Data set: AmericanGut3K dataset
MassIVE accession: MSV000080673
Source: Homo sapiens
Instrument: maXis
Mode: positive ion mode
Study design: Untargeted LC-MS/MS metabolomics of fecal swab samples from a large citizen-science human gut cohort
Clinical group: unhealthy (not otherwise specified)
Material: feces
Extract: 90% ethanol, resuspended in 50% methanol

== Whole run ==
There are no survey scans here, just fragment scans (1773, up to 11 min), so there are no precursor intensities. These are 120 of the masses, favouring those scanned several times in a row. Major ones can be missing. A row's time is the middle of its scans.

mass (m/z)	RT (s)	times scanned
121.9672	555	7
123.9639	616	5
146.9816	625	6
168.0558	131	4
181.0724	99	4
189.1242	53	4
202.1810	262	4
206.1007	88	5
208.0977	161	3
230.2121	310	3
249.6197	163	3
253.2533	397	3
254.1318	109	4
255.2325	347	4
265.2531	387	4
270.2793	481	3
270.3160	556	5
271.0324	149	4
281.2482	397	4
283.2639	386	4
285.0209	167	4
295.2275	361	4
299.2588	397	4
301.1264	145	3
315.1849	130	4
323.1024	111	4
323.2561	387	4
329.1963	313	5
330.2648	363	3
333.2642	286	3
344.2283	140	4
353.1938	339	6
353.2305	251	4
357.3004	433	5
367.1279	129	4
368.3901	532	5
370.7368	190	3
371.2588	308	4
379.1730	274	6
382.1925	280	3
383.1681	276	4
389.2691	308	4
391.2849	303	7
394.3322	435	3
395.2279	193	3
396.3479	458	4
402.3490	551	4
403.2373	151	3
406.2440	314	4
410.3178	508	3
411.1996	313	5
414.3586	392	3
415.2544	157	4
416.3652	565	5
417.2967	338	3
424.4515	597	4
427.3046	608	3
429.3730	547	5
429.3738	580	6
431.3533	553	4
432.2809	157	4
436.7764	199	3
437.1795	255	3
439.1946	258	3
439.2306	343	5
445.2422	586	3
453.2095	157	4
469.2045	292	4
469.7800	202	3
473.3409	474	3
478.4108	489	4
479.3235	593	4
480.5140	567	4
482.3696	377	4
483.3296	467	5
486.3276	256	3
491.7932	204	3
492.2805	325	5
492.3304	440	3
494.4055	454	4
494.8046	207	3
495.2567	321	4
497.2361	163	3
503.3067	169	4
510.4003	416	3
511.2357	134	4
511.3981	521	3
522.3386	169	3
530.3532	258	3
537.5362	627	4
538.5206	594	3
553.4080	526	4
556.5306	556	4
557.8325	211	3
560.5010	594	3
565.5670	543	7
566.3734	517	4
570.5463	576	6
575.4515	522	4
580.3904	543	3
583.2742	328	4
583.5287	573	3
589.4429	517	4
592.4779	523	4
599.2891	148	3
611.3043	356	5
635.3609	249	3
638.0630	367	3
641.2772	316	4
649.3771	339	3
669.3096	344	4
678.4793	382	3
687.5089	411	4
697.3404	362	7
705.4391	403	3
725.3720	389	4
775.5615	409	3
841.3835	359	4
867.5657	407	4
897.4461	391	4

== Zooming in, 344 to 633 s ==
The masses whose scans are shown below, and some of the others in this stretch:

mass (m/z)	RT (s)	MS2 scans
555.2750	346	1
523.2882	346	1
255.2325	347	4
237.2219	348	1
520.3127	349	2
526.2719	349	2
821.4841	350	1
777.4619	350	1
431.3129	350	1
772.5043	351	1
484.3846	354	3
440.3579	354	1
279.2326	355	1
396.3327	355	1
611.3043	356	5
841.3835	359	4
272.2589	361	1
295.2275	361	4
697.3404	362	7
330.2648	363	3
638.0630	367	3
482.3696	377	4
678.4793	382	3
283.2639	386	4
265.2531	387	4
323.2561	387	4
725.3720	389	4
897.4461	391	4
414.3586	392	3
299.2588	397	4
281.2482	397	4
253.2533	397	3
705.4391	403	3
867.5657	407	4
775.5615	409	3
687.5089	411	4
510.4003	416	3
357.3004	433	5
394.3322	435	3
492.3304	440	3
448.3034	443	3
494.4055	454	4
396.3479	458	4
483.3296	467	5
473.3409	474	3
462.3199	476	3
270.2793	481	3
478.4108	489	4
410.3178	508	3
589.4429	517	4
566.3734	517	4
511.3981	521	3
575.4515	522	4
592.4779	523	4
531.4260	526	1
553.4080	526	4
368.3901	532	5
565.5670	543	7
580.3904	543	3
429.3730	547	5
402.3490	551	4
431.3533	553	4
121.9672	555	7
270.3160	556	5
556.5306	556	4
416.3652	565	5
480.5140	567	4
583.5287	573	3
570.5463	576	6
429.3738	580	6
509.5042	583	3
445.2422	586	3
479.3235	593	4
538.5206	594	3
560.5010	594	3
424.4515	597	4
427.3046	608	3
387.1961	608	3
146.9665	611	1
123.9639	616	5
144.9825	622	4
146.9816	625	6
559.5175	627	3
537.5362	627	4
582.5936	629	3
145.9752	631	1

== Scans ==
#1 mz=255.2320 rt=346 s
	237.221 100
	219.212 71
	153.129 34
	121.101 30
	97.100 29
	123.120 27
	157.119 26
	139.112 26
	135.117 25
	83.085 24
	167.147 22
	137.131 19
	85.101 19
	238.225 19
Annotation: Composition C16H31O2+; not identified further. Confidence 1.00.
Peak formulas, by exact mass:
237.221 = C16H29O+ loss of H2O
219.212 = C16H27+ loss of 2 H2O
153.129 = C10H17O+
139.112 = C9H15O+
135.117 = C10H15+
121.101 = C9H13+
85.101 = C6H13+
83.085 = C6H11+

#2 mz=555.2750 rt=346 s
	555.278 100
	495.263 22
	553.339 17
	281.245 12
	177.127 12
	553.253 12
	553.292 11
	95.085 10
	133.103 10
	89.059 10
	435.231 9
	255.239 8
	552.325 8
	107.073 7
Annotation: Ion formula probably C26H44NaO11+. This scan alone may not settle the call.

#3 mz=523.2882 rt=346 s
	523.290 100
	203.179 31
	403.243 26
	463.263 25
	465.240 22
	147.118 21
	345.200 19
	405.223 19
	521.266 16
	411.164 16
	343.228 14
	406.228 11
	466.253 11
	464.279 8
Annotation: Ion formula probably C26H44NaO9+. This scan alone may not settle the call.

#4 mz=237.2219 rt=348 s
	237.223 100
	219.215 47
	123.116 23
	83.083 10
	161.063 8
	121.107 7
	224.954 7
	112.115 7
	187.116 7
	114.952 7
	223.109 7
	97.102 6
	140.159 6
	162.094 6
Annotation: C16H29O+; most likely C16H28O as [M+H]+. No structure assigned.

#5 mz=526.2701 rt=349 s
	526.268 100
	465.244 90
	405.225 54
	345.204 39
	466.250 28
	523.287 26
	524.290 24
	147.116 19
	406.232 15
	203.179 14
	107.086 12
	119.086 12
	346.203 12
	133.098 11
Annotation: Low-mass fragments fit 119.086 C9H11+, 107.086 C8H11+.

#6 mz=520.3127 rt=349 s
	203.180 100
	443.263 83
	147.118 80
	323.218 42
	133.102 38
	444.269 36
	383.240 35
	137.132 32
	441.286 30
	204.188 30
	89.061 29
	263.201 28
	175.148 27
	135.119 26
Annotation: Ion formula probably C25H46NO10+. This scan alone may not settle the call. Confidence 0.79.
Peak formulas, by exact mass:
443.263 = C23H39O8+ loss of C2H7NO2
441.286 = C24H41O7+ loss of CH5NO3
263.201 = C17H27O2+
204.188 = C15H24+•
203.180 = C15H23+
175.148 = C13H19+
147.118 = C11H15+
137.132 = C10H17+
89.061 = C4H9O2+

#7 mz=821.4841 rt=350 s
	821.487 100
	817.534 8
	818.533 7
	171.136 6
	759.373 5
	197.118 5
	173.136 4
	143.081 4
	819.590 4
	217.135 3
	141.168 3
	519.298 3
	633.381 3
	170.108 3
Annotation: Ion formula probably C39H74NaO16+. This ion alone may not settle the call.

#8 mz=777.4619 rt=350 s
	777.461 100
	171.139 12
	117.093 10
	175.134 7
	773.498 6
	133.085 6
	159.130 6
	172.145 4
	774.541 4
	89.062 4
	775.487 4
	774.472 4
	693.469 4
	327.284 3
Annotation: Ion formula probably C37H70NaO15+. This ion alone may not settle the call.

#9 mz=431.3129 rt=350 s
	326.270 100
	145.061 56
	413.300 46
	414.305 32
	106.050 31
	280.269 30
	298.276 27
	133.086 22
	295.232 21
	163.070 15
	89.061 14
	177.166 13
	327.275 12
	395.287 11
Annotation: Ion formula probably C27H43O4+. This scan alone may not settle the call. Much of the strong signal is not assigned to this ion.

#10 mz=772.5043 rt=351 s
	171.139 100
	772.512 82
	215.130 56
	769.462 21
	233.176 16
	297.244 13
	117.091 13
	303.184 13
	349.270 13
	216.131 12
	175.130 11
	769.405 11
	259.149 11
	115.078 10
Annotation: C37H74NO15+; most likely C37H70O15 as [M+NH4]+. No structure assigned. This scan alone may not settle the call. Confidence 0.72.
Peak formulas, by exact mass:
772.512 = C37H74NO15+ precursor
303.184 = C18H25NO3+•
297.244 = C18H33O3+
259.149 = C20H19+
233.176 = C12H25O4+
215.130 = C11H19O4+
171.139 = C10H19O2+
117.091 = C6H13O2+

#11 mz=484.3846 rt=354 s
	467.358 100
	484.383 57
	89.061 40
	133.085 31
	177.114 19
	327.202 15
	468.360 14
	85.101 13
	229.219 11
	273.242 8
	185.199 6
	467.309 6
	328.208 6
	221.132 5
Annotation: C24H54NO8+; most likely C24H50O8 as [M+NH4]+. No structure assigned. This scan alone may not settle the call. Confidence 0.70.
Peak formulas, by exact mass:
484.383 = C24H54NO8+ precursor
467.358 = C24H51O8+ loss of NH3
327.202 = C14H31O8+
229.219 = C14H29O2+
177.114 = C11H15NO+•
85.101 = C6H13+
Structure candidates for C24H50O8 [M+NH4]+, most likely first:
CCCCCCCCCCOCCOCCOCCOCCOCCOCCOCCO: 24%
CCCCCCCCCCC(O)COCCOCCOCCOCCOCCOCCO: 4%
CCCCCC(CCCC)OCCOCCOCCOCCOCCOCCOCCO: 3%
none of these: 69%

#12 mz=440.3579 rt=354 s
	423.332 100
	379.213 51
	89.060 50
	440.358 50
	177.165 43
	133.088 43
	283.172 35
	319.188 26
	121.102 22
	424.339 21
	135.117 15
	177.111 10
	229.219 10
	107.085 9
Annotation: [M+NH4]+ of C22H46O7; a weak lead is CCCCCCCCCCOCCOCCOCCOCCOCCOCCO or something close to it. This scan alone may not settle the call. Confidence 0.62.
Peak formulas, by exact mass:
440.358 = C22H50NO7+ precursor
423.332 = C22H47O7+ loss of NH3
177.165 = C13H21+
135.117 = C10H15+
121.102 = C9H13+
107.085 = C8H11+
89.060 = C4H9O2+

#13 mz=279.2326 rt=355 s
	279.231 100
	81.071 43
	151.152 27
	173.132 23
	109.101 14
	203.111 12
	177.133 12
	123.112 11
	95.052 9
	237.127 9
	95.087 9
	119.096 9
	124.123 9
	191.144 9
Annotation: Composition C18H31O2+; not identified further. Much of the strong signal is not assigned to this ion.

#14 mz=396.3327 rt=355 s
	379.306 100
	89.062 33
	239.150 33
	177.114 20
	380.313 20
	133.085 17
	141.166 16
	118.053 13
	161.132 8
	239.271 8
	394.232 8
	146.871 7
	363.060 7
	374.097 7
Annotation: [M+NH4]+ of C20H42O6; a weak lead is 2-[2-[2-[2-(2-decoxyethoxy)ethoxy]ethoxy]ethoxy]ethanol, CCCCCCCCCCOCCOCCOCCOCCOCCO or something close to it. Confidence 0.52. Likely class: Organooxygen compounds. This scan alone may not settle the call.
Peak formulas, by exact mass:
379.306 = C20H43O6+ loss of NH3
239.150 = C10H23O6+
177.114 = C8H17O4+

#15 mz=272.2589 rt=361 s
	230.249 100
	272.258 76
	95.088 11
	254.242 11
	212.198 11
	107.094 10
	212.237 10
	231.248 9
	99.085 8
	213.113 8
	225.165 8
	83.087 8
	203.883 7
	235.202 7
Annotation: Composition C16H34NO2+; not identified further. Confidence 0.91.
Peak formulas, by exact mass:
272.258 = C16H34NO2+ precursor
230.249 = C14H32NO+ loss of C2H2O
212.237 = C14H30N+ loss of C2H4O2
83.087 = C6H11+
Structure candidates for C16H33NO2 [M+H]+, most likely first:
N-dodecyl-N-(2-hydroxyethyl)acetamide, CCCCCCCCCCCCN(CCO)C(C)=O: 8%
N-(3-hydroxytetradecan-2-yl)acetamide, CCCCCCCCCCCC(O)C(C)NC(C)=O: 7%
none of these: 85%

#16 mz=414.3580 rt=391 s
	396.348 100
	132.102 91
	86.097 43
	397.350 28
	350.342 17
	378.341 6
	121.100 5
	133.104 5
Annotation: Composition C24H48NO4+; not identified further. Confidence 1.00. Likely class: Carboxylic acids and derivatives.
Peak formulas, by exact mass:
396.348 = C24H46NO3+ loss of H2O
350.342 = C23H44NO+ loss of CH2O2 + H2O
132.102 = C6H14NO2+
86.097 = C5H12N+

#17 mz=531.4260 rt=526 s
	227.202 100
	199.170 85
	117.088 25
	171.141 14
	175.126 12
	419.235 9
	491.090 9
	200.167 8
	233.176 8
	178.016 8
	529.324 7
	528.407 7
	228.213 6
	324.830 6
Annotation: Composition C30H59O7+; not identified further. Confidence 0.95.
Peak formulas, by exact mass:
233.176 = C12H25O4+
227.202 = C14H27O2+
199.170 = C12H23O2+

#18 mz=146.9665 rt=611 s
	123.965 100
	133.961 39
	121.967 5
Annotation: Reads as inorganic or metal-containing ion. Confidence 0.80.

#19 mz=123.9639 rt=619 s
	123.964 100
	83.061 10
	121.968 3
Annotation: Reads as inorganic or metal-containing ion. This scan alone may not settle the call. Confidence 0.60.

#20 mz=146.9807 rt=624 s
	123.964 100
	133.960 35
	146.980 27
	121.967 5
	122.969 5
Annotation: Reads as inorganic or metal-containing ion. Confidence 0.80.

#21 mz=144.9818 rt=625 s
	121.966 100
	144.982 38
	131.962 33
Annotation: Reads as inorganic or metal-containing ion. Confidence 0.80.

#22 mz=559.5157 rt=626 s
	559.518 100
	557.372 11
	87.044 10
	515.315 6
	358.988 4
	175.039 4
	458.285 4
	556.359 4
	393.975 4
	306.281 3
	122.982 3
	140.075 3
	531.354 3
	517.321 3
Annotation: Ion formula probably C34H68N2NaO2+. This ion alone may not settle the call.

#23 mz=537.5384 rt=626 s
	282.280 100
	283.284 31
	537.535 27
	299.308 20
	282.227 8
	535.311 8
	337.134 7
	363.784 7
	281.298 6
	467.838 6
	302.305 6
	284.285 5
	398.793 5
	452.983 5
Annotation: [M+H]+ of C34H68N2O2; a weak lead is N-[2-(hexadecanoylamino)ethyl]hexadecanamide, CCCCCCCCCCCCCCCC(=O)NCCNC(=O)CCCCCCCCCCCCCCC or something close to it. Confidence 0.68. Likely class: Fatty Acyls.
Peak formulas, by exact mass:
537.535 = C34H69N2O2+ precursor
302.305 = C18H40NO2+
299.308 = C18H39N2O+
282.280 = C18H36NO+
281.298 = C18H37N2+

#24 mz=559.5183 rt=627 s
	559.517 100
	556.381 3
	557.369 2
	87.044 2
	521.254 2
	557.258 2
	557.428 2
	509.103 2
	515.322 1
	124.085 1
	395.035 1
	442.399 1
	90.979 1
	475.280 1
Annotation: Appears at about the same time as scan 23, and the two masses fit one molecule, C34H68N2O2, as [M+H]+ there and [M+Na]+ here. That would make the ion C34H68N2NaO2+.

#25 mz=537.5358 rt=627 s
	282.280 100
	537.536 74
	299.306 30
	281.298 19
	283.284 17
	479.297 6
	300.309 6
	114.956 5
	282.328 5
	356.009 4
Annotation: C34H69N2O2+; most likely C34H68N2O2 as [M+H]+. No structure assigned. This scan alone may not settle the call. Confidence 0.93.
Peak formulas, by exact mass:
537.536 = C34H69N2O2+ precursor
299.306 = C18H39N2O+
282.280 = C18H36NO+
281.298 = C18H37N2+
Structure candidates for C34H68N2O2 [M+H]+, most likely first:
N-[2-(hexadecanoylamino)ethyl]hexadecanamide, CCCCCCCCCCCCCCCC(=O)NCCNC(=O)CCCCCCCCCCCCCCC: 45%
none of these: 55%

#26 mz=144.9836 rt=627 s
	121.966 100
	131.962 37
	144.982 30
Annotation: Ion formula probably C5H2N2NaS+. This scan alone may not settle the call. Much of the strong signal is not assigned to this ion.

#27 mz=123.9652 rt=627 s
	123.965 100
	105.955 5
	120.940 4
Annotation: Reads as inorganic or metal-containing ion. This scan alone may not settle the call. Confidence 0.51.

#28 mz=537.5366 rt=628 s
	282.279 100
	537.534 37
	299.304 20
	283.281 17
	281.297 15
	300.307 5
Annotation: C34H69N2O2+; most likely C34H68N2O2 as [M+H]+. No structure assigned. This scan alone may not settle the call. Confidence 0.93.
Peak formulas, by exact mass:
537.534 = C34H69N2O2+ precursor
282.279 = C18H36NO+
281.297 = C18H37N2+
Structure candidates for C34H68N2O2 [M+H]+, most likely first:
N-[2-(hexadecanoylamino)ethyl]hexadecanamide, CCCCCCCCCCCCCCCC(=O)NCCNC(=O)CCCCCCCCCCCCCCC: 45%
none of these: 55%

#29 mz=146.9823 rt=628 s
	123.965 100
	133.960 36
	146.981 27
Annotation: Reads as inorganic or metal-containing ion. Confidence 0.80.

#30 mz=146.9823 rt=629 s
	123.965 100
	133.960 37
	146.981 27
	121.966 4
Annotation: Reads as inorganic or metal-containing ion. Confidence 0.80.

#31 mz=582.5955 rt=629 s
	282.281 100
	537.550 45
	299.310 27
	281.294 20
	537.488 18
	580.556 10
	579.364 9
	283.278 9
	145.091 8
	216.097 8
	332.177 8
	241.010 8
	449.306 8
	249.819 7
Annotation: Ion formula probably C36H76N3O2+. This scan alone may not settle the call. Confidence 0.69.
Peak formulas, by exact mass:
282.281 = C18H36NO+
281.294 = C18H37N2+
Structure candidates for C36H72N2O2 [M+NH4]+, most likely first:
N-[2-(hexadecanoylamino)ethyl]octadecanamide, CCCCCCCCCCCCCCCCCC(=O)NCCNC(=O)CCCCCCCCCCCCCCC: 30%
none of these: 70%

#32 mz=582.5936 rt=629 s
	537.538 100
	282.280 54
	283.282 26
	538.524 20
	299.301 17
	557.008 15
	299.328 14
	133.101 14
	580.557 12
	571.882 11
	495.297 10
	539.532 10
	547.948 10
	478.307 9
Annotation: [M+NH4]+ of C36H72N2O2; a weak lead is N-[2-(hexadecanoylamino)ethyl]octadecanamide, CCCCCCCCCCCCCCCCCC(=O)NCCNC(=O)CCCCCCCCCCCCCCC or something close to it. This scan alone may not settle the call. Confidence 0.67.
Peak formulas, by exact mass:
537.538 = C34H69N2O2+ loss of C2H7N
282.280 = C18H36NO+

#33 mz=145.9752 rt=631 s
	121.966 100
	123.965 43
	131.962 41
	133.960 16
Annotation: Reads as inorganic or metal-containing ion. Confidence 0.80.

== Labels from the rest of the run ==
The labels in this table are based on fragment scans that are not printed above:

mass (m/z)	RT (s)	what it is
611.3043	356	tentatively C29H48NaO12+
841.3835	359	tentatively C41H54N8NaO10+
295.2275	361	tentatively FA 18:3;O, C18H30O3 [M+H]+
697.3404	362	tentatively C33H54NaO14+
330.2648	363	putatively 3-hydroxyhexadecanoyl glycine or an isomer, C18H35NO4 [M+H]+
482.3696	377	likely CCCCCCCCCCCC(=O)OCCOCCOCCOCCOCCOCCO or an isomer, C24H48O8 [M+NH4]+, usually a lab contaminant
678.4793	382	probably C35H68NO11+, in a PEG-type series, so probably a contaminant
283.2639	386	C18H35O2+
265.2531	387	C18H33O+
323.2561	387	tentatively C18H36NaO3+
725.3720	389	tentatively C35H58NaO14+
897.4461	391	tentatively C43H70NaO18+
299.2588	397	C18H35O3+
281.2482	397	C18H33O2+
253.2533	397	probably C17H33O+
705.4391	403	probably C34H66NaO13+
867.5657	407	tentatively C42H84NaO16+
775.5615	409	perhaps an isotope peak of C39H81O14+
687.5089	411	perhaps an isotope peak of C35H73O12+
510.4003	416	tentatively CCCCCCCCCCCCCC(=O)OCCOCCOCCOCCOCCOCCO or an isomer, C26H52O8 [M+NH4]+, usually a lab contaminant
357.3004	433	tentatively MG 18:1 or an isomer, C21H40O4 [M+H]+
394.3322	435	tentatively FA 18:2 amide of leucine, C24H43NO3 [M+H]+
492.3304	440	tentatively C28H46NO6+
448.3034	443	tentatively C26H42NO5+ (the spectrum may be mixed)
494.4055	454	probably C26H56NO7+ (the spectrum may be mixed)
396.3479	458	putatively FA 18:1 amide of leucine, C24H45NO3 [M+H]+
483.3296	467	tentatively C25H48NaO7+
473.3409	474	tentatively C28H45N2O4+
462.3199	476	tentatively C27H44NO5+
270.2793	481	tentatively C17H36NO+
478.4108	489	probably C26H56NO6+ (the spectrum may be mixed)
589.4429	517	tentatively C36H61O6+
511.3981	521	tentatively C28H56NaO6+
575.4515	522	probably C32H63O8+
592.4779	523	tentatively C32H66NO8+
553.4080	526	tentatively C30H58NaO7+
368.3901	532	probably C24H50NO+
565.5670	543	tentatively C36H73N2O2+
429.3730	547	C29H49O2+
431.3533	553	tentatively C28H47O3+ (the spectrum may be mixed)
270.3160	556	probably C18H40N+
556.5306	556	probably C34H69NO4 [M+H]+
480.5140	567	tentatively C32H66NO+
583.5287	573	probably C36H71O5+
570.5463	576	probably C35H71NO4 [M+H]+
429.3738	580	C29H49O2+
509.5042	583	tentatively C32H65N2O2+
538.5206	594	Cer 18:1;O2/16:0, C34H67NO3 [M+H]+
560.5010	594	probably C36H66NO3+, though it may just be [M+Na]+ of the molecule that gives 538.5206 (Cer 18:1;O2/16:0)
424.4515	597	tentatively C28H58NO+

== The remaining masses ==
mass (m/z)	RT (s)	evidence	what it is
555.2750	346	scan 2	tentatively C26H44NaO11+
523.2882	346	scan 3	tentatively C26H44NaO9+
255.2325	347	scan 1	C16H31O2+
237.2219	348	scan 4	probably C16H28O [M+H]+
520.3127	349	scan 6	tentatively C25H46NO10+
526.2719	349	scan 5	not assigned
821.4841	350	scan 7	tentatively C39H74NaO16+
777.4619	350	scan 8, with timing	probably [M+Na]+ of the molecule that gives 772.5043 (C37H70O15)
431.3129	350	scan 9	tentatively C27H43O4+ (the spectrum may be mixed)
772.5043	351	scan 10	probably C37H70O15 [M+NH4]+
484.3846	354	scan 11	probably C24H50O8 [M+NH4]+
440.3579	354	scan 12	tentatively CCCCCCCCCCOCCOCCOCCOCCOCCOCCO or an isomer, C22H46O7 [M+NH4]+, usually a lab contaminant
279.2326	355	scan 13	probably C18H31O2+ (the spectrum may be mixed)
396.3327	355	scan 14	tentatively 2-[2-[2-[2-(2-decoxyethoxy)ethoxy]ethoxy]ethoxy]ethanol or an isomer, C20H42O6 [M+NH4]+, usually a lab contaminant
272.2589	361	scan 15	C16H34NO2+
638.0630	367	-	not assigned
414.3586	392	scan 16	C24H48NO4+
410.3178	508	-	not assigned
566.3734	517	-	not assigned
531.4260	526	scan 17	C30H59O7+
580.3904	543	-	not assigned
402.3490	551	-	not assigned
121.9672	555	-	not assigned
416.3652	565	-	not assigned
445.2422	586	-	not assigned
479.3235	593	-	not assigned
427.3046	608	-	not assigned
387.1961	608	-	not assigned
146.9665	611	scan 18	probably an inorganic or metal-containing ion
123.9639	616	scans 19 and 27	probably an inorganic or metal-containing ion
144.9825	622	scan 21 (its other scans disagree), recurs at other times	probably an inorganic or metal-containing ion (perhaps background, or a peak's tail)
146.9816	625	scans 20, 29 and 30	probably an inorganic or metal-containing ion
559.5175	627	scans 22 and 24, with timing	probably [M+Na]+ of the molecule that gives 537.5362 (tentatively N-[2-(hexadecanoylamino)ethyl]hexadecanamide or an isomer), usually a lab contaminant
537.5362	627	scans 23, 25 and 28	tentatively N-[2-(hexadecanoylamino)ethyl]hexadecanamide or an isomer, C34H68N2O2 [M+H]+, usually a lab contaminant
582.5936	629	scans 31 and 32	tentatively N-[2-(hexadecanoylamino)ethyl]octadecanamide or an isomer, C36H72N2O2 [M+NH4]+, usually a lab contaminant
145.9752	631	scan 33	probably an inorganic or metal-containing ion

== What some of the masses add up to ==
- At 351 s, 2 masses probably come from one molecule, C37H70O15: 772.5043 [M+NH4]+ and 777.4619 [M+Na]+.
- At 627 s, 2 masses probably come from one molecule, tentatively N-[2-(hexadecanoylamino)ethyl]hexadecanamide or an isomer (C34H68N2O2), usually a lab contaminant: 537.5362 [M+H]+ and 559.5175 [M+Na]+.